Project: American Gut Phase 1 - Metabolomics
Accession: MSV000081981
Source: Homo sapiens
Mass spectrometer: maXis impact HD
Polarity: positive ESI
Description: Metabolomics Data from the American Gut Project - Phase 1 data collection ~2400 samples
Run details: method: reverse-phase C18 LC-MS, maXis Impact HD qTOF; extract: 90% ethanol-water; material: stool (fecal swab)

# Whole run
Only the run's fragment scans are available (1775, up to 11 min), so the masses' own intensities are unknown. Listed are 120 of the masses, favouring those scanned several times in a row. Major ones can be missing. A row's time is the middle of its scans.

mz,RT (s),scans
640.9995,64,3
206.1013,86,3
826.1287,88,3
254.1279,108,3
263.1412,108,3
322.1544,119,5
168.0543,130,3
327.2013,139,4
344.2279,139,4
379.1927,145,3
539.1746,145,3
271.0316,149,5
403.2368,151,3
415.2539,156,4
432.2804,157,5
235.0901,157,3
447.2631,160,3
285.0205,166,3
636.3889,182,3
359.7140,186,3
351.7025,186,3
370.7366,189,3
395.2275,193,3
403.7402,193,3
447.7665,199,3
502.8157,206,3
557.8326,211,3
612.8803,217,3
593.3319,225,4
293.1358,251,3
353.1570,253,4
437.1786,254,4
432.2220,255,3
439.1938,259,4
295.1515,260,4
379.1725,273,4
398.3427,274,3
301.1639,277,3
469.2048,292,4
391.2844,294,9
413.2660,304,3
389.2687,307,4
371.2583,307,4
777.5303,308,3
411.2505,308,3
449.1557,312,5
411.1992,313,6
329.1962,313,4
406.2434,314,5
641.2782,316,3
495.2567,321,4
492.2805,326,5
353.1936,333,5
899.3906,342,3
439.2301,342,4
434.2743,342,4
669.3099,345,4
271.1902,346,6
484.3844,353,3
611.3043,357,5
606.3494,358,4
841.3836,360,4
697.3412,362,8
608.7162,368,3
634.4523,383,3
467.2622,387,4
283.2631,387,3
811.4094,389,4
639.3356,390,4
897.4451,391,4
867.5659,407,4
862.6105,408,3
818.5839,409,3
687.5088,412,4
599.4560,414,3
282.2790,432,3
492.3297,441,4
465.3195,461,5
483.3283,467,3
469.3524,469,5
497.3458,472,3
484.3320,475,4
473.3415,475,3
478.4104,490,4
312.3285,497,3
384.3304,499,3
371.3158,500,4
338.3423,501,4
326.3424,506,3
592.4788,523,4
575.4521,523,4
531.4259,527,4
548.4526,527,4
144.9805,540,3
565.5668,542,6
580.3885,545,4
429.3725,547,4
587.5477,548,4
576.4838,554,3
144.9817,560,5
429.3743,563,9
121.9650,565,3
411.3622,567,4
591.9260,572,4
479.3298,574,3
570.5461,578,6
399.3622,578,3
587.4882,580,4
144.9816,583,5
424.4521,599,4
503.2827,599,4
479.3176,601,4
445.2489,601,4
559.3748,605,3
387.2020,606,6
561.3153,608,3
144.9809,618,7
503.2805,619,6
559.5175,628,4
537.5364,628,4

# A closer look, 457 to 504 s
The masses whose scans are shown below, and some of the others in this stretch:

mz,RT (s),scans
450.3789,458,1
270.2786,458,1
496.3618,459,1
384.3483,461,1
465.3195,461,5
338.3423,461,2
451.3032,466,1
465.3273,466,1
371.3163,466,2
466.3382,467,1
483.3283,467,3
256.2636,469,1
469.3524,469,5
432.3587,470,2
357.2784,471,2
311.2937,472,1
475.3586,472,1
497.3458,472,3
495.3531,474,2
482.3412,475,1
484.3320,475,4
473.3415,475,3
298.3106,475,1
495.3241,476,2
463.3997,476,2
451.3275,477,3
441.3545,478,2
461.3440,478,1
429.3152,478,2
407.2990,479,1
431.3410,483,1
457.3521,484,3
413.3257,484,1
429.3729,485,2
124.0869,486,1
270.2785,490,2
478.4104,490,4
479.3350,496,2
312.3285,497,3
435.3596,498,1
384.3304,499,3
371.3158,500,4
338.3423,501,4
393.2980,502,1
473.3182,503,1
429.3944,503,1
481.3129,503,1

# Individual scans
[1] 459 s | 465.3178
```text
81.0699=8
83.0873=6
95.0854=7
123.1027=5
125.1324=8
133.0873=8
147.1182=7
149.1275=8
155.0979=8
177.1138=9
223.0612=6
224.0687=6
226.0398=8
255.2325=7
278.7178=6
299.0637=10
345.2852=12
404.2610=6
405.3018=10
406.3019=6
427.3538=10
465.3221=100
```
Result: Tentative composition C27H45O6+. This scan alone may not settle the call.

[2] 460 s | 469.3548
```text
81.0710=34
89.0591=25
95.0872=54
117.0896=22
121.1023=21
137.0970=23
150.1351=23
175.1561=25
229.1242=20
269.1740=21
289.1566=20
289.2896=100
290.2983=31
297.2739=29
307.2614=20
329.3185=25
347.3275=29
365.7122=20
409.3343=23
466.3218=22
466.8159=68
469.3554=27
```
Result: Mass differences fit C2H4O2 to 409.3343, C6H12O6 to 289.2896. Small ions: 89.0591 C4H9O2+. Often a marker: 89.0591 (polyethylene glycol unit); isomers are possible.

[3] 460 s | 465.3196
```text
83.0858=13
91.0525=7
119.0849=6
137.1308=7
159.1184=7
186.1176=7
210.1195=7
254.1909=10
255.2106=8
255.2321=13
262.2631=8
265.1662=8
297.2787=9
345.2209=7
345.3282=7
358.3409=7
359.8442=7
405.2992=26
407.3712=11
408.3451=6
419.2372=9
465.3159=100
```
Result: Mass differences fit C2H4O2 to 405.2992. Small ions: 119.0849 C9H11+, 83.0858 C6H11+.

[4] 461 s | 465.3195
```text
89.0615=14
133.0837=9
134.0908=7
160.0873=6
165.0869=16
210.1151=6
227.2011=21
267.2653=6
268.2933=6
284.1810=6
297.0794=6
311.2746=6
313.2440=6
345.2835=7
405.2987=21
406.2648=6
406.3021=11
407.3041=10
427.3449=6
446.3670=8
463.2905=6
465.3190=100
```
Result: Tentative composition C27H45O6+. This scan alone may not settle the call.

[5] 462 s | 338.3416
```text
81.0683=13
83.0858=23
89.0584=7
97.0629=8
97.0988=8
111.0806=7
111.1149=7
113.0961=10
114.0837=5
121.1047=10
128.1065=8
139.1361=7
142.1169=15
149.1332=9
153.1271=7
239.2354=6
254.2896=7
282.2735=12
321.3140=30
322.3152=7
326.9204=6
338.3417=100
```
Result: C22H44NO+; most likely C22H43NO as [M+H]+. No structure assigned. Estimated probability 0.86.
Fragment ions:
- 83.0858 = C6H11+
- 111.0806 = C7H11O+
- 113.0961 = C7H13O+
- 128.1065 = C7H14NO+
- 149.1332 = C11H17+
- 153.1271 = C10H17O+
- 239.2354 = C16H31O+ (C6H13N lost)
- 321.3140 = C22H41O+ (NH3 lost)
- 338.3417 = C22H44NO+ precursor

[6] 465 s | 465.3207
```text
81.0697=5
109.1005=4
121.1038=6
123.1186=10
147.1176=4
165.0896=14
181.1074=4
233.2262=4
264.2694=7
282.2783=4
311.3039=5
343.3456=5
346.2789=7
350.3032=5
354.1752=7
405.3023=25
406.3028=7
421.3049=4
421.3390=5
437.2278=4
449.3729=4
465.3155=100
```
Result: Small ions: 109.1005 C8H13+, 81.0697 C6H9+.

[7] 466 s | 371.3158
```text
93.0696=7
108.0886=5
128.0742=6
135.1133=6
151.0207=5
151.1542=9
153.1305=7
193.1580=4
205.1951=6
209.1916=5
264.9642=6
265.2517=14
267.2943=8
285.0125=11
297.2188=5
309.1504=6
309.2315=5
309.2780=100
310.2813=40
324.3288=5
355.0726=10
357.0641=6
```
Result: Tentative composition C22H43O4+. Estimated probability 0.88.
Fragment ions:
- 93.0696 = C7H9+
- 193.1580 = C13H21O+
- 265.2517 = C18H33O+
- 309.2780 = C20H37O2+ (C2H6O2 lost)

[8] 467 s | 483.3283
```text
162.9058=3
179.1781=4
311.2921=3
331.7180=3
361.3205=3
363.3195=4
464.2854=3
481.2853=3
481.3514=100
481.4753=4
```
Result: Tentative composition C25H48NaO7+. This ion alone may not settle the call. Much of the strong signal is not assigned to this ion.

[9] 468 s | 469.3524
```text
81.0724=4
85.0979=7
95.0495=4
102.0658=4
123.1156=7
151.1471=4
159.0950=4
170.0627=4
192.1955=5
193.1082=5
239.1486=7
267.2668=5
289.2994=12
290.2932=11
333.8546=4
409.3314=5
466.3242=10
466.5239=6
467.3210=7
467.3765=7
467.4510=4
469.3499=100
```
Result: Tentative composition C27H49O6+. This scan alone may not settle the call.

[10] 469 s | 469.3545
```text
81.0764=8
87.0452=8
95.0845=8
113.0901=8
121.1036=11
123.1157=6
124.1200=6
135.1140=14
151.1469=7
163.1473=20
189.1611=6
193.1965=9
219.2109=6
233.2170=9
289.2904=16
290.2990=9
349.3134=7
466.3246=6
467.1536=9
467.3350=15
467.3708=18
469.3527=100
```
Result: Tentative composition C27H49O6+. This scan alone may not settle the call.

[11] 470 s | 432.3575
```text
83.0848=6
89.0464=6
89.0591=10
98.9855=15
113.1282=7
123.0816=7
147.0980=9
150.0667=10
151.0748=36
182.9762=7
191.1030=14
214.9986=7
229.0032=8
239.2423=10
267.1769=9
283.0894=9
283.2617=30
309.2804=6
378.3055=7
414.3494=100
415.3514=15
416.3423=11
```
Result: Tentative composition C26H46N3O2+. This scan alone may not settle the call. Estimated probability 0.76.
Fragment ions:
- 83.0848 = C6H11+
- 150.0667 = C7H8N3O+
- 151.0748 = C9H11O2+
- 283.2617 = C18H35O2+
- 414.3494 = C26H44N3O+ (H2O lost)

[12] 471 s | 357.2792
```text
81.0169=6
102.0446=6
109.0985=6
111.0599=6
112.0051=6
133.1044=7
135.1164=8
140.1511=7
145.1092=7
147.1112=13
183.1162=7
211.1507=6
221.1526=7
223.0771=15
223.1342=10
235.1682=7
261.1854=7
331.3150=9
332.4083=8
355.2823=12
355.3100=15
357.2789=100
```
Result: Composition C24H37O2+; not identified further. This scan alone may not settle the call.

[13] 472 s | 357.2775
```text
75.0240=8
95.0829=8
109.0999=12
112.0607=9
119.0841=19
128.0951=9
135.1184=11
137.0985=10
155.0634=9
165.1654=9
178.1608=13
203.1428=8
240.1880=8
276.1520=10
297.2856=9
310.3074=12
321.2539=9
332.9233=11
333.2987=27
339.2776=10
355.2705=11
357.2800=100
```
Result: Tentative composition C24H37O2+. This scan alone may not settle the call.

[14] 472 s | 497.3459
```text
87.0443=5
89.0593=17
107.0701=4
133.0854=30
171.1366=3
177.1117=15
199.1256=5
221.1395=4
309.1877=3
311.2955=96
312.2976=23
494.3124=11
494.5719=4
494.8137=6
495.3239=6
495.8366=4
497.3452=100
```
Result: Tentative composition C26H50NaO7+. Estimated probability 0.57.
Fragment ions:
- 87.0443 = C4H7O2+
- 311.2955 = C20H39O2+
- 497.3452 = C26H50NaO7+ precursor

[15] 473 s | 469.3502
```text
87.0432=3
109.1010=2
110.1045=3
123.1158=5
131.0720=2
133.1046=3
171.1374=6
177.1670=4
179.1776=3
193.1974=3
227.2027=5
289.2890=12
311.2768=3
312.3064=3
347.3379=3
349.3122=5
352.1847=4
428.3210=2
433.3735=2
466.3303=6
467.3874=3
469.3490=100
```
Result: Mass differences fit HCl to 433.3735. Small ions: 123.1158 C9H15+, 109.1010 C8H13+, 87.0432 C4H7O2+.

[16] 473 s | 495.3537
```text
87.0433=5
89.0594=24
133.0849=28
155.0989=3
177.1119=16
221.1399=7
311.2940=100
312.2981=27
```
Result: Tentative composition C24H52N2O6P+. This scan alone may not settle the call. Estimated probability 0.74.
Fragment ions:
- 87.0433 = C4H7O2+
- 311.2940 = C20H39O2+

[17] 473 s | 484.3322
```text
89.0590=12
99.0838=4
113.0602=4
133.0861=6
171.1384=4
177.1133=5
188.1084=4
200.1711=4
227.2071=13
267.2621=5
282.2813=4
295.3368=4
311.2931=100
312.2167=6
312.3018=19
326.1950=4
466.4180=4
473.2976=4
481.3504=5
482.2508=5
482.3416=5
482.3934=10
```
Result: Small ions: 89.0590 C4H9O2+.

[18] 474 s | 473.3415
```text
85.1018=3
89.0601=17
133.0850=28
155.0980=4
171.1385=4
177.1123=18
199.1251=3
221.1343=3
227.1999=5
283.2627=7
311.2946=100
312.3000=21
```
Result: Tentatively Phylloquinone, CC(=CCC1=C(C)C(=O)c2ccccc2C1=O)CCCC(C)CCCC(C)CCCC(C)C or a related isomer (C31H46O2, [M+Na]+). This scan alone may not settle the call. Estimated probability 0.51.
Fragment ions:
- 227.1999 = C14H27O2+
- 283.2627 = C18H35O2+
- 311.2946 = C20H39O2+

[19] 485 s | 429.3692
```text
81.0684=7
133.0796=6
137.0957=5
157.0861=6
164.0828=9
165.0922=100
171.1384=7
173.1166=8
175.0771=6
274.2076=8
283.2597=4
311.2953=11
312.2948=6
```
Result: Small ions: 171.1384 C10H19O2+, 157.0861 C8H13O3+.

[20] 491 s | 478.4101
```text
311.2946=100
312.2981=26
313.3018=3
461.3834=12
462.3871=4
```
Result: Composition C26H56NO6+; not identified further. Much of the strong signal is not assigned to this ion.

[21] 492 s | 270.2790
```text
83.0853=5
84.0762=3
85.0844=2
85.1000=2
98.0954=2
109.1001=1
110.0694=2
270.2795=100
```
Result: Composition C17H36NO+; not identified further. This scan alone may not settle the call. Estimated probability 0.98.
Fragment ions:
- 83.0853 = C6H11+
- 85.1000 = C6H13+
- 98.0954 = C6H12N+
- 109.1001 = C8H13+
- 270.2795 = C17H36NO+ precursor

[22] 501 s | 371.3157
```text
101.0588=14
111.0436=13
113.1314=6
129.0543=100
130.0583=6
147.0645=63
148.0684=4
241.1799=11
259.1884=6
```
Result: [M+H]+, C22H42O4, C(CC)CC(CC)COC(=O)CCCCC(=O)OCC(CC)CCCC, Di(2-ethylhexyl) adipate [level 2]. Compound class: Fatty Acyls.
Fragment ions:
- 101.0588 = C5H9O2+
- 111.0436 = C6H7O2+
- 129.0543 = C6H9O3+
- 147.0645 = C6H11O4+
- 241.1799 = C14H25O3+ from *C(=O)CCCCC(=O)OCC(CC)CCCC
- 259.1884 = C14H27O4+ from *OC(=O)CCCCC(=O)OCC(CC)CCCC

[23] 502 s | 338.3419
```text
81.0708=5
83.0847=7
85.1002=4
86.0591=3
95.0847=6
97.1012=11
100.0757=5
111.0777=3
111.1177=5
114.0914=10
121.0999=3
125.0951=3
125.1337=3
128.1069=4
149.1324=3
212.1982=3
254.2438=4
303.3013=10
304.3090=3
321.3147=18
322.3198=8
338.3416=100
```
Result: C22H44NO+; most likely C22H43NO as [M+H]+. No structure assigned. Estimated probability 0.96. Class: Fatty Acyls.
Fragment ions:
- 83.0847 = C6H11+
- 85.1002 = C6H13+
- 86.0591 = C4H8NO+
- 95.0847 = C7H11+
- 97.1012 = C7H13+
- 100.0757 = C5H10NO+
- 114.0914 = C6H12NO+
- 125.0951 = C8H13O+
- 128.1069 = C7H14NO+
- 149.1324 = C11H17+
- 321.3147 = C22H41O+ (NH3 lost)
- 338.3416 = C22H44NO+ precursor

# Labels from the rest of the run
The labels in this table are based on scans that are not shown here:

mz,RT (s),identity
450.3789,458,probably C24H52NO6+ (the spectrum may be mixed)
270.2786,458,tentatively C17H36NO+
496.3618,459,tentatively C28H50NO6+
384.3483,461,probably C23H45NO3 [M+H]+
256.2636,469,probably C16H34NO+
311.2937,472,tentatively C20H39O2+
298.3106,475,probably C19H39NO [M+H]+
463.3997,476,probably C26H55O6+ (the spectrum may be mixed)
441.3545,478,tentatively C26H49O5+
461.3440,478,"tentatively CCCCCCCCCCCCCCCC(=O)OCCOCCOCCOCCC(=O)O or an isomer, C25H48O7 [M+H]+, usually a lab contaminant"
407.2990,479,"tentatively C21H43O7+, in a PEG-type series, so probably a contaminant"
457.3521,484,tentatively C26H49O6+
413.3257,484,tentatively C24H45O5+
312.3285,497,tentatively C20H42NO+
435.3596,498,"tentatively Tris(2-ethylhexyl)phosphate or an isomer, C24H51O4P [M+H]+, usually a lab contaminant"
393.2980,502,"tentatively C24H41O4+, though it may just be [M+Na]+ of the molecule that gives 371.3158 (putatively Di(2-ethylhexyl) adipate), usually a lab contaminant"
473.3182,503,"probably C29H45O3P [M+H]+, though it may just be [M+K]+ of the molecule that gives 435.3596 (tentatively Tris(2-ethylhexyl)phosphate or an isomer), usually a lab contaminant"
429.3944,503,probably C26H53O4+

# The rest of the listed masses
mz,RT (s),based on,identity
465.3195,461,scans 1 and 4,tentatively C27H45O6+
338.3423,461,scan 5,probably C22H43NO [M+H]+
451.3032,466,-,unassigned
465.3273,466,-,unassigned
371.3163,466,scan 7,tentatively C22H43O4+
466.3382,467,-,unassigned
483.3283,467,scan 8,tentatively C25H48NaO7+ (the spectrum may be mixed)
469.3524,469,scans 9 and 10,tentatively C27H49O6+
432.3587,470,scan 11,tentatively C26H46N3O2+
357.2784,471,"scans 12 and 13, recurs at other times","probably C24H37O2+ (perhaps background, or a peak's tail)"
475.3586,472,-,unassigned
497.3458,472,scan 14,tentatively C26H50NaO7+
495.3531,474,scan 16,tentatively C24H52N2O6P+
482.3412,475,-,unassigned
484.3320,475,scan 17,unassigned
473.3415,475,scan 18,"tentatively Phylloquinone or an isomer, C31H46O2 [M+Na]+, though it lies in a PEG-type series"
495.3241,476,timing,"probably [M+2Na-H]+ of the molecule that gives 473.3415 (tentatively Phylloquinone or an isomer), though it lies in a PEG-type series"
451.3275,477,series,"probably an ethoxylated polymer, in a series 44.026 Da apart in neutral mass"
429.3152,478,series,"probably an ethoxylated polymer, in a series 44.026 Da apart in neutral mass"
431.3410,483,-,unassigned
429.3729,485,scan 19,unassigned
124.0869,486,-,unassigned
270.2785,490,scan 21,probably C17H36NO+
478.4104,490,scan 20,probably C26H56NO6+ (the spectrum may be mixed)
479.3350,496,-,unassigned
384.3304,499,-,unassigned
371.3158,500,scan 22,"putatively Di(2-ethylhexyl) adipate, C22H42O4 [M+H]+, usually a lab contaminant"
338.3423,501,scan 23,probably C22H43NO [M+H]+
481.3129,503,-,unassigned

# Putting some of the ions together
- At 475 s, 2 masses probably come from one molecule, tentatively Phylloquinone or an isomer (C31H46O2), though it lies in a PEG-type series: 473.3415 [M+Na]+ and 495.3241 [M+2Na-H]+.